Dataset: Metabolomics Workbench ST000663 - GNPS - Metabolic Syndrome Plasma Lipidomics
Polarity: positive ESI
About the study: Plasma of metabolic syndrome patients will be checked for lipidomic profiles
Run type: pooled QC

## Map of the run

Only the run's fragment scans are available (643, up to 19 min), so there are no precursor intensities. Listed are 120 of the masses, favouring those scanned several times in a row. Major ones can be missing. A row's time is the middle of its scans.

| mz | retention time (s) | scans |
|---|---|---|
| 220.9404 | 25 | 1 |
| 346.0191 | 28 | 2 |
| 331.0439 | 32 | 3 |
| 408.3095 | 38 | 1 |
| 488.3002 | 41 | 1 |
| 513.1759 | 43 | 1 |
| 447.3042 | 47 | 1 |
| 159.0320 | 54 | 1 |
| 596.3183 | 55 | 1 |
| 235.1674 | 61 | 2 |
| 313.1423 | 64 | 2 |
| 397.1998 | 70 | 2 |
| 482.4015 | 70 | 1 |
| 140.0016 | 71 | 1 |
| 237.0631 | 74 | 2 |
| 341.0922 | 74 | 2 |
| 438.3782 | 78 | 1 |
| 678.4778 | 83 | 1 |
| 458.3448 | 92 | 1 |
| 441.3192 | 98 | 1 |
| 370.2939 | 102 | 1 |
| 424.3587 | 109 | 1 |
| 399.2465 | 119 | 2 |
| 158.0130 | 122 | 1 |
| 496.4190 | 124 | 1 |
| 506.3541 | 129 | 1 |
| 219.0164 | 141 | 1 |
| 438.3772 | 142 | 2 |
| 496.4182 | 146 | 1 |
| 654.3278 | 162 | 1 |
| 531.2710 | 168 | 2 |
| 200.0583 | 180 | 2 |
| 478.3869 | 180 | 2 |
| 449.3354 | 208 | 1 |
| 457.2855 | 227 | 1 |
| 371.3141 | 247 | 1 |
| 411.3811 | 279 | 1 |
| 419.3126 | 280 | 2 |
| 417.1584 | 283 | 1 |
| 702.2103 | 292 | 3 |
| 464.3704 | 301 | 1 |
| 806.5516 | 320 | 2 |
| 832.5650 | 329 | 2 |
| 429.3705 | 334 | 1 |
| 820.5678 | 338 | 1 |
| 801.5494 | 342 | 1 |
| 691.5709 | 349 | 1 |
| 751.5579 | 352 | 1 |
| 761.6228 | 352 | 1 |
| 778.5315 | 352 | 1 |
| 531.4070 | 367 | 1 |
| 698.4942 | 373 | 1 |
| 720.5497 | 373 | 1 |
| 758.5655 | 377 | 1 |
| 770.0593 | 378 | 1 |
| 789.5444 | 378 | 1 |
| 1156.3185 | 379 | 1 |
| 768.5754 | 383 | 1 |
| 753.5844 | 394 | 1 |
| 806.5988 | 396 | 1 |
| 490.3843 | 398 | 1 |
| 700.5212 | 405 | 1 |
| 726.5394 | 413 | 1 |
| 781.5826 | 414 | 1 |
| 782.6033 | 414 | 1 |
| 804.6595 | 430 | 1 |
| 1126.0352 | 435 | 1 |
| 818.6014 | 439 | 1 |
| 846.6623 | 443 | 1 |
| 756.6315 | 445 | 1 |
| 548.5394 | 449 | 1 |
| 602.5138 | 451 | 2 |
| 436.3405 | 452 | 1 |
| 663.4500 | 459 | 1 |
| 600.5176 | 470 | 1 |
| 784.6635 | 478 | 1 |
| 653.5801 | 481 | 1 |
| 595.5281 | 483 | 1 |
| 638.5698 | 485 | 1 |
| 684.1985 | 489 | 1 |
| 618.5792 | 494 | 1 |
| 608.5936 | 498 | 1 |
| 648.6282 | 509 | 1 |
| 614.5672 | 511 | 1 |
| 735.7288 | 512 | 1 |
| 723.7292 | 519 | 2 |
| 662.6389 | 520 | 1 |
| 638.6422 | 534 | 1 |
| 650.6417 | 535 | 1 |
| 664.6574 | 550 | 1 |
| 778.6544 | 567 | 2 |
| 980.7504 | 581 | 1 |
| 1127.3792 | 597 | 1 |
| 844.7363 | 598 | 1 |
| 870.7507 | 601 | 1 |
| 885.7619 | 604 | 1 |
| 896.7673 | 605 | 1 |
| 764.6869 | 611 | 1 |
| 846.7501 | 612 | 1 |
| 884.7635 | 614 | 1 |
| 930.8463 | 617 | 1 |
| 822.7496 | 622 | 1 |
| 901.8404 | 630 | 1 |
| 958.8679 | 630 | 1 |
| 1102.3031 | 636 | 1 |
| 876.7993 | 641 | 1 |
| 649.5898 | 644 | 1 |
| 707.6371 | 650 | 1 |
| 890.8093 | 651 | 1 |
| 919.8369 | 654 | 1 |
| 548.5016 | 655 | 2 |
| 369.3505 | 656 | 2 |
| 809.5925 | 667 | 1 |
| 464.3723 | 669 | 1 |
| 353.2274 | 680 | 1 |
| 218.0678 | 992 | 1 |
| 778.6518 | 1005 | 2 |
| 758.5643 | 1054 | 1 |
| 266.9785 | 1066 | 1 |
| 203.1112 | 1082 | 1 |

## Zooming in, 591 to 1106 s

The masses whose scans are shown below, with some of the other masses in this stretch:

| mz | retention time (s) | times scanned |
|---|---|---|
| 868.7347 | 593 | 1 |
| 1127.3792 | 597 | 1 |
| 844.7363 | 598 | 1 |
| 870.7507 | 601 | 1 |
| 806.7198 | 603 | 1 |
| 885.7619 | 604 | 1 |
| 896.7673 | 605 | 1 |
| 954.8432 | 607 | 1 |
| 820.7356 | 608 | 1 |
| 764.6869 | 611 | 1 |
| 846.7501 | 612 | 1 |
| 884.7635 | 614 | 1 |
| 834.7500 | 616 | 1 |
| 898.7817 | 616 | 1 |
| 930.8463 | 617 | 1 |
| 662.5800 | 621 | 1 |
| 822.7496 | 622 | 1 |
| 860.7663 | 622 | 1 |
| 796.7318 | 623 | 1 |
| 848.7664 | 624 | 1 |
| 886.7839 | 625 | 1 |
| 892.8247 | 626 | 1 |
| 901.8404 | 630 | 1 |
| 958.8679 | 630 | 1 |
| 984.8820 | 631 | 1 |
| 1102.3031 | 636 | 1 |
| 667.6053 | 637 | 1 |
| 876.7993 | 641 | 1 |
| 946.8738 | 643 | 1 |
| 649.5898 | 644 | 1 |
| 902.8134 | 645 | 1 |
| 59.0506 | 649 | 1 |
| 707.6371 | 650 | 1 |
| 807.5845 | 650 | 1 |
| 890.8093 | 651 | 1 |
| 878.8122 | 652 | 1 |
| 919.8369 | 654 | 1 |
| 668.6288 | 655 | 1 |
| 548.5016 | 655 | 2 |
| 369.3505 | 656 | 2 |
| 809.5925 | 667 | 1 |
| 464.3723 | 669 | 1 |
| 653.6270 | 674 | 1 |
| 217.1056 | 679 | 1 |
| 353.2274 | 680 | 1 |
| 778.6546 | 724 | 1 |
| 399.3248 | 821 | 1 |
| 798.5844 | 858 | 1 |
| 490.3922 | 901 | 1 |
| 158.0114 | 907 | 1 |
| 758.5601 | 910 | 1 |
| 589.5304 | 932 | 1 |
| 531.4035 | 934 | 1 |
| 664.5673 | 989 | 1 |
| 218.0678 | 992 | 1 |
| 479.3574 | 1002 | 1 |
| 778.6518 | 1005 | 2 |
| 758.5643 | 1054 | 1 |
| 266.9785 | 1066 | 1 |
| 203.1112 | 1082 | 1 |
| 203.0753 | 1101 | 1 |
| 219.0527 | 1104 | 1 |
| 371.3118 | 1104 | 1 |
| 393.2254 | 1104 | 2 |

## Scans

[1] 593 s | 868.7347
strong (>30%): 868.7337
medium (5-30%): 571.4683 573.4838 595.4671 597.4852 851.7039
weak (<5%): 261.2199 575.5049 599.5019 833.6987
Level 3: TG 52:6 | C55H94O6 | [M+NH4]+. Sum composition; the individual chains are not resolved.
Annotated peaks:
868.7337: C55H98NO6+ precursor
833.6987: C55H93O5+ (H2O + NH3 lost)
599.5019: C39H67O4+
597.4852: C39H65O4+
595.4671: C39H63O4+
573.4838: C37H65O4+
571.4683: C37H63O4+
261.2199: C18H29O+

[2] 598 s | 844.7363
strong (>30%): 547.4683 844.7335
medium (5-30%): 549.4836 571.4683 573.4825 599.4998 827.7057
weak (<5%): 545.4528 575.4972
Lipid: TG 50:4 (C53H94O6, [M+NH4]+).
Annotated peaks:
844.7335: C53H98NO6+ precursor
827.7057: C53H95O6+ (NH3 lost)
599.4998: C39H67O4+
571.4683: C37H63O4+
549.4836: C35H65O4+
547.4683: C35H63O4+
545.4528: C35H61O4+

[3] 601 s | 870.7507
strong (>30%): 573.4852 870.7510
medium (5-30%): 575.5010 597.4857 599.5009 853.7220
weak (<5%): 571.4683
Lipid: TG 52:5 (C55H96O6, [M+NH4]+). Only the total of carbons and double bonds is known.
Annotated peaks:
870.7510: C55H100NO6+ precursor
853.7220: C55H97O6+ (NH3 lost)
599.5009: C39H67O4+
597.4857: C39H65O4+
575.5010: C37H67O4+
573.4852: C37H65O4+
571.4683: C37H63O4+

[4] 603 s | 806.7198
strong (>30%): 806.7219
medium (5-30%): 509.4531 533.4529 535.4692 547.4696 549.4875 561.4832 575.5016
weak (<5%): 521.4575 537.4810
Level 3: TG 47:2 | C50H92O6 | [M+NH4]+. Sum composition; the individual chains are not resolved.
Annotated peaks:
806.7219: C50H96NO6+ precursor
575.5016: C37H67O4+
561.4832: C36H65O4+
549.4875: C35H65O4+
547.4696: C35H63O4+
535.4692: C34H63O4+
533.4529: C34H61O4+
521.4575: C33H61O4+
509.4531: C32H61O4+

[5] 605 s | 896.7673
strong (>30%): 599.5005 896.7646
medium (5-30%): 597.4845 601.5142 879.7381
Level 3: TG 54:6 | C57H98O6 | [M+NH4]+. Only the total of carbons and double bonds is known.
Annotated peaks:
896.7646: C57H102NO6+ precursor
879.7381: C57H99O6+ (NH3 lost)
601.5142: C39H69O4+
599.5005: C39H67O4+
597.4845: C39H65O4+

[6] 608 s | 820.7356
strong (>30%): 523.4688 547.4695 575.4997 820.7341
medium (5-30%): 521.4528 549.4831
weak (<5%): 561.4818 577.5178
Level 3: TG 48:2 | C51H94O6 | [M+NH4]+.
Annotated peaks:
820.7341: C51H98NO6+ precursor
577.5178: C37H69O4+
575.4997: C37H67O4+
549.4831: C35H65O4+
547.4695: C35H63O4+
523.4688: C33H63O4+
521.4528: C33H61O4+

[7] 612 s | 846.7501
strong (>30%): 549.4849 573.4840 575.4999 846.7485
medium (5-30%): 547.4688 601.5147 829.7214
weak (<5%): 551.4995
Lipid: TG 50:3 (C53H96O6, [M+NH4]+). Only the total of carbons and double bonds is known.
Annotated peaks:
846.7485: C53H100NO6+ precursor
829.7214: C53H97O6+ (NH3 lost)
601.5147: C39H69O4+
575.4999: C37H67O4+
573.4840: C37H65O4+
551.4995: C35H67O4+
549.4849: C35H65O4+
547.4688: C35H63O4+

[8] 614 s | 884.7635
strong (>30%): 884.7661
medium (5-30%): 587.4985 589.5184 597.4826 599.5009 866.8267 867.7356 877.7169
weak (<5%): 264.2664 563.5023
[M+NH4]+ of TG 53:5, C56H98O6 (rule-based lipid annotation). Only the total of carbons and double bonds is known.
Annotated peaks:
884.7661: C56H102NO6+ precursor
599.5009: C39H67O4+
597.4826: C39H65O4+
589.5184: C38H69O4+
587.4985: C38H67O4+
563.5023: C36H67O4+
264.2664: C18H34N+

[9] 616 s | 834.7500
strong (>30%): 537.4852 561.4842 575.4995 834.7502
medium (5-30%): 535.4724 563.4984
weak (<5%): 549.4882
triacylglycerol; TG 49:2; C52H96O6; [M+NH4]+. Only the total of carbons and double bonds is known.
Annotated peaks:
834.7502: C52H100NO6+ precursor
575.4995: C37H67O4+
561.4842: C36H65O4+
549.4882: C35H65O4+
537.4852: C34H65O4+
535.4724: C34H63O4+

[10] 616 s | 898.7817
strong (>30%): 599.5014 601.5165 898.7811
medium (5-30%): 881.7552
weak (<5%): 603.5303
Lipid: TG 54:5 (C57H100O6, [M+NH4]+). Sum composition; the individual chains are not resolved.
Annotated peaks:
898.7811: C57H104NO6+ precursor
881.7552: C57H101O6+ (NH3 lost)
603.5303: C39H71O4+
601.5165: C39H69O4+
599.5014: C39H67O4+

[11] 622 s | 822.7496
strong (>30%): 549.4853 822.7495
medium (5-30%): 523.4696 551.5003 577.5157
Lipid: TG 48:1 (C51H96O6, [M+NH4]+).
Annotated peaks:
822.7495: C51H100NO6+ precursor
577.5157: C37H69O4+
551.5003: C35H67O4+
549.4853: C35H65O4+
523.4696: C33H63O4+

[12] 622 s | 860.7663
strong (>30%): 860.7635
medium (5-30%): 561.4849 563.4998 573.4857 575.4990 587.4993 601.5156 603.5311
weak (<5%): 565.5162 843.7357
Lipid: TG 51:3 (C54H98O6, [M+NH4]+).
Annotated peaks:
860.7635: C54H102NO6+ precursor
603.5311: C39H71O4+
601.5156: C39H69O4+
587.4993: C38H67O4+
575.4990: C37H67O4+
573.4857: C37H65O4+
565.5162: C36H69O4+
563.4998: C36H67O4+
561.4849: C36H65O4+

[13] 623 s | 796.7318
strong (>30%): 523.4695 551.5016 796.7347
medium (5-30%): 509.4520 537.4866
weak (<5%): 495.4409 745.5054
Level 3: TG 46:0 | C49H94O6 | [M+NH4]+.
Annotated peaks:
796.7347: C49H98NO6+ precursor
551.5016: C35H67O4+
537.4866: C34H65O4+
523.4695: C33H63O4+
509.4520: C32H61O4+
495.4409: C31H59O4+

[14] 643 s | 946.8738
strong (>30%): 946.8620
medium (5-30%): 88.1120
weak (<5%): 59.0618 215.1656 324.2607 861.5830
Ion formula probably C60H116NO6+. Estimated probability 0.71.
Annotated peaks:
215.1656: C15H21N+•

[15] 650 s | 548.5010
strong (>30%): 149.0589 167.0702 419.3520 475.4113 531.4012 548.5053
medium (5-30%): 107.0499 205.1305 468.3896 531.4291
[M+NH4]+ of C35H62O3; probably Irganox 1076, CCCCCCCCCCCCCCCCCCOC(=O)CCc1cc(C(C)(C)C)c(O)c(C(C)(C)C)c1 or a near isomer. Estimated probability 0.84.
Possible structures for C35H62O3 [M+NH4]+ (probability):
Irganox 1076, CCCCCCCCCCCCCCCCCCOC(=O)CCc1cc(C(C)(C)C)c(O)c(C(C)(C)C)c1: 37%
octadecyl 3-(2,3-ditert-butyl-4-hydroxyphenyl)propanoate, CCCCCCCCCCCCCCCCCCOC(=O)CCc1ccc(O)c(C(C)(C)C)c1C(C)(C)C: 3%
other: 60%
Annotated peaks:
548.5053: C35H66NO3+ precursor
475.4113: C31H55O3+ (C4H11N lost)
419.3520: C27H47O3+
167.0702: C9H11O3+
149.0589: C9H9O2+
107.0499: C7H7O+

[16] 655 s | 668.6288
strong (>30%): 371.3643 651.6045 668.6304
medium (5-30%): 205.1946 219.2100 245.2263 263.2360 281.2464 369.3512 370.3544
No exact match. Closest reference: CE 18:2 ([M+NH4]+ 666.6184), shifted by +2.0157 (+H2). (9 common, 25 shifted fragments) Likely C45H78O2, observed as [M+NH4]+. The scaffold is a hypothesis.
Annotated peaks:
668.6304: C45H82NO2+ precursor
371.3643: C27H47+
369.3512: C27H45+
245.2263: C18H29+
219.2100: C16H27+
205.1946: C15H25+

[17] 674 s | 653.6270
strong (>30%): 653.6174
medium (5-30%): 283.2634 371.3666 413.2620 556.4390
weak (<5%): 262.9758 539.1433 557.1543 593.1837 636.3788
Unknown.

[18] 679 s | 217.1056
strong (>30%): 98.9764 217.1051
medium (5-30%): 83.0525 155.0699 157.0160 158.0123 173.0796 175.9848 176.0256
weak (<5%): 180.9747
Ion formula probably C10H17O5+. This spectrum alone may not be enough to confirm it.

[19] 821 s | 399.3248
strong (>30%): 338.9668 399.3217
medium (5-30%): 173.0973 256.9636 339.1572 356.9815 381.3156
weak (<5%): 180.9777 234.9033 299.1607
Neutral losses: H2O to 381.3156.

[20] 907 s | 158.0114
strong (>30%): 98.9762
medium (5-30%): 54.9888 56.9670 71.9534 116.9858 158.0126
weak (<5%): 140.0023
Likely inorganic or metal-containing ion. Estimated probability 0.80.

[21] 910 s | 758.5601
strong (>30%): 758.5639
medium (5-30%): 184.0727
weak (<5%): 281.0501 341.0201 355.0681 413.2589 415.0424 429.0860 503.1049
[M+H]+ of PC 34:2, C42H80NO8P. Estimated probability 0.92.
Annotated peaks:
758.5639: C42H81NO8P+ precursor
184.0727: C5H15NO4P+

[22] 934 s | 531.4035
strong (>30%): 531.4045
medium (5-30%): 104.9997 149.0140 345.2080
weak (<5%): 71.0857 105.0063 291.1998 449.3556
Tentatively CCCCCCCCCCCCOC(=O)CCSCCC(=O)OCCCCCCC(O)CCCCC or a related isomer (C30H58O5S, [M+H]+). Estimated probability 0.59.
Annotated peaks:
531.4045: C30H59O5S+ precursor
345.2080: C18H33O4S+
291.1998: C15H31O3S+
104.9997: C3H5O2S+
71.0857: C5H11+

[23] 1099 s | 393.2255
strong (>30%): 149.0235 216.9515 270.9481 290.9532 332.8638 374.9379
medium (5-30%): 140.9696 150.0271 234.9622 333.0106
Ion formula probably C22H33O6+. Some main peaks are unassigned, so the spectrum may be mixed.

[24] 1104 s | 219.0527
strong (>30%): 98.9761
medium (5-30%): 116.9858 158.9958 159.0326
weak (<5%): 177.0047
Likely metal adduct ion. Estimated probability 0.60.

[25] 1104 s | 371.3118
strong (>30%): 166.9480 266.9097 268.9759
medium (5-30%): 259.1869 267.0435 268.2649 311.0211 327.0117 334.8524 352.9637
Ion formula probably C22H43O4+. This spectrum alone may not be enough to confirm it. Some main peaks are unassigned, so the spectrum may be mixed.

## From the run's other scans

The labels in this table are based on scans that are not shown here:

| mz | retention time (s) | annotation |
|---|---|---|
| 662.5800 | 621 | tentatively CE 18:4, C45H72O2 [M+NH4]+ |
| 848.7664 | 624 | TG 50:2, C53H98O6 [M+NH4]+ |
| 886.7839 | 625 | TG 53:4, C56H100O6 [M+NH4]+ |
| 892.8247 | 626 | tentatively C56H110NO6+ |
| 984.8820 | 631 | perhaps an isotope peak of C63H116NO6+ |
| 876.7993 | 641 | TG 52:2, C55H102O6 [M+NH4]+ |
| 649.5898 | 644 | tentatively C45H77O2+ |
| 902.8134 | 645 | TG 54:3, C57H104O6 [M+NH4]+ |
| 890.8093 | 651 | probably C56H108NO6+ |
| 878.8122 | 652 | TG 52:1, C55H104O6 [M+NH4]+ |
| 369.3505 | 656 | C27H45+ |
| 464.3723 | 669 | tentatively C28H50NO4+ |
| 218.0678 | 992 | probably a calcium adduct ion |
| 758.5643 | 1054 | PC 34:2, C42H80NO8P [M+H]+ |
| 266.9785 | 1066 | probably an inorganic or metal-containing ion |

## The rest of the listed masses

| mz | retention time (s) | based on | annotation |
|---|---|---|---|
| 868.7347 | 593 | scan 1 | TG 52:6, C55H94O6 [M+NH4]+ |
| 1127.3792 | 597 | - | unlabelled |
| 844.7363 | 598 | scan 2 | TG 50:4, C53H94O6 [M+NH4]+ |
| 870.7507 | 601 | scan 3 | TG 52:5, C55H96O6 [M+NH4]+ |
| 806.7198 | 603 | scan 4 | TG 47:2, C50H92O6 [M+NH4]+ |
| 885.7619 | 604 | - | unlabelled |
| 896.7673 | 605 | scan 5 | TG 54:6, C57H98O6 [M+NH4]+ |
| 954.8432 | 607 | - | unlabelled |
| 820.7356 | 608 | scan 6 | TG 48:2, C51H94O6 [M+NH4]+ |
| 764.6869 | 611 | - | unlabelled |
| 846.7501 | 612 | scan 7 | TG 50:3, C53H96O6 [M+NH4]+ |
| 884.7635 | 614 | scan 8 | TG 53:5, C56H98O6 [M+NH4]+ |
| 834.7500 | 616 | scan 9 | TG 49:2, C52H96O6 [M+NH4]+ |
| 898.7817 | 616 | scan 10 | TG 54:5, C57H100O6 [M+NH4]+ |
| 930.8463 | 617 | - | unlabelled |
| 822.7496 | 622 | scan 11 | TG 48:1, C51H96O6 [M+NH4]+ |
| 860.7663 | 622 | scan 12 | TG 51:3, C54H98O6 [M+NH4]+ |
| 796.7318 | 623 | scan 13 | TG 46:0, C49H94O6 [M+NH4]+ |
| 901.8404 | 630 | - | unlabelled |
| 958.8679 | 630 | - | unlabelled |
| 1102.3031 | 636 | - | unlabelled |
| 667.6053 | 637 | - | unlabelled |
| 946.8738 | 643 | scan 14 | tentatively C60H116NO6+ |
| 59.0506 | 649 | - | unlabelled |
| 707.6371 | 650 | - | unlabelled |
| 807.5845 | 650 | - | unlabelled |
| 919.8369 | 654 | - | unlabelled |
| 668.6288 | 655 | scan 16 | probably C45H78O2 [M+NH4]+ |
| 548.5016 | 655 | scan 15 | likely Irganox 1076 or an isomer, C35H62O3 [M+NH4]+, usually a lab contaminant |
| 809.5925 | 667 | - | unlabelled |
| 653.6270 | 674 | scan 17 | unlabelled |
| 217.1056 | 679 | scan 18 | tentatively C10H17O5+ |
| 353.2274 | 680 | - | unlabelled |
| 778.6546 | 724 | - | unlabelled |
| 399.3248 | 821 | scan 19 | unlabelled |
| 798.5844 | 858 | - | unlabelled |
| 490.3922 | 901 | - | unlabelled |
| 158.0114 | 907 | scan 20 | probably an inorganic or metal-containing ion |
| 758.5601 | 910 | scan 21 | PC 34:2, C42H80NO8P [M+H]+ |
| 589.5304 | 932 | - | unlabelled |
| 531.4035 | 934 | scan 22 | tentatively CCCCCCCCCCCCOC(=O)CCSCCC(=O)OCCCCCCC(O)CCCCC or an isomer, C30H58O5S [M+H]+, usually a lab contaminant |
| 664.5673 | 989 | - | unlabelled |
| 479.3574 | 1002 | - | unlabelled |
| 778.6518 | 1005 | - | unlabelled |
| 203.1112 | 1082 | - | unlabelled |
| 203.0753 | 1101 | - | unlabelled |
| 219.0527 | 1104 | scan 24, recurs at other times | probably a metal adduct ion (perhaps background, or a peak's tail) |
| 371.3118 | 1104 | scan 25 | tentatively C22H43O4+ (the spectrum may be mixed) |
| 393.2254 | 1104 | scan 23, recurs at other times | tentatively C22H33O6+ (the spectrum may be mixed) (perhaps background, or a peak's tail) |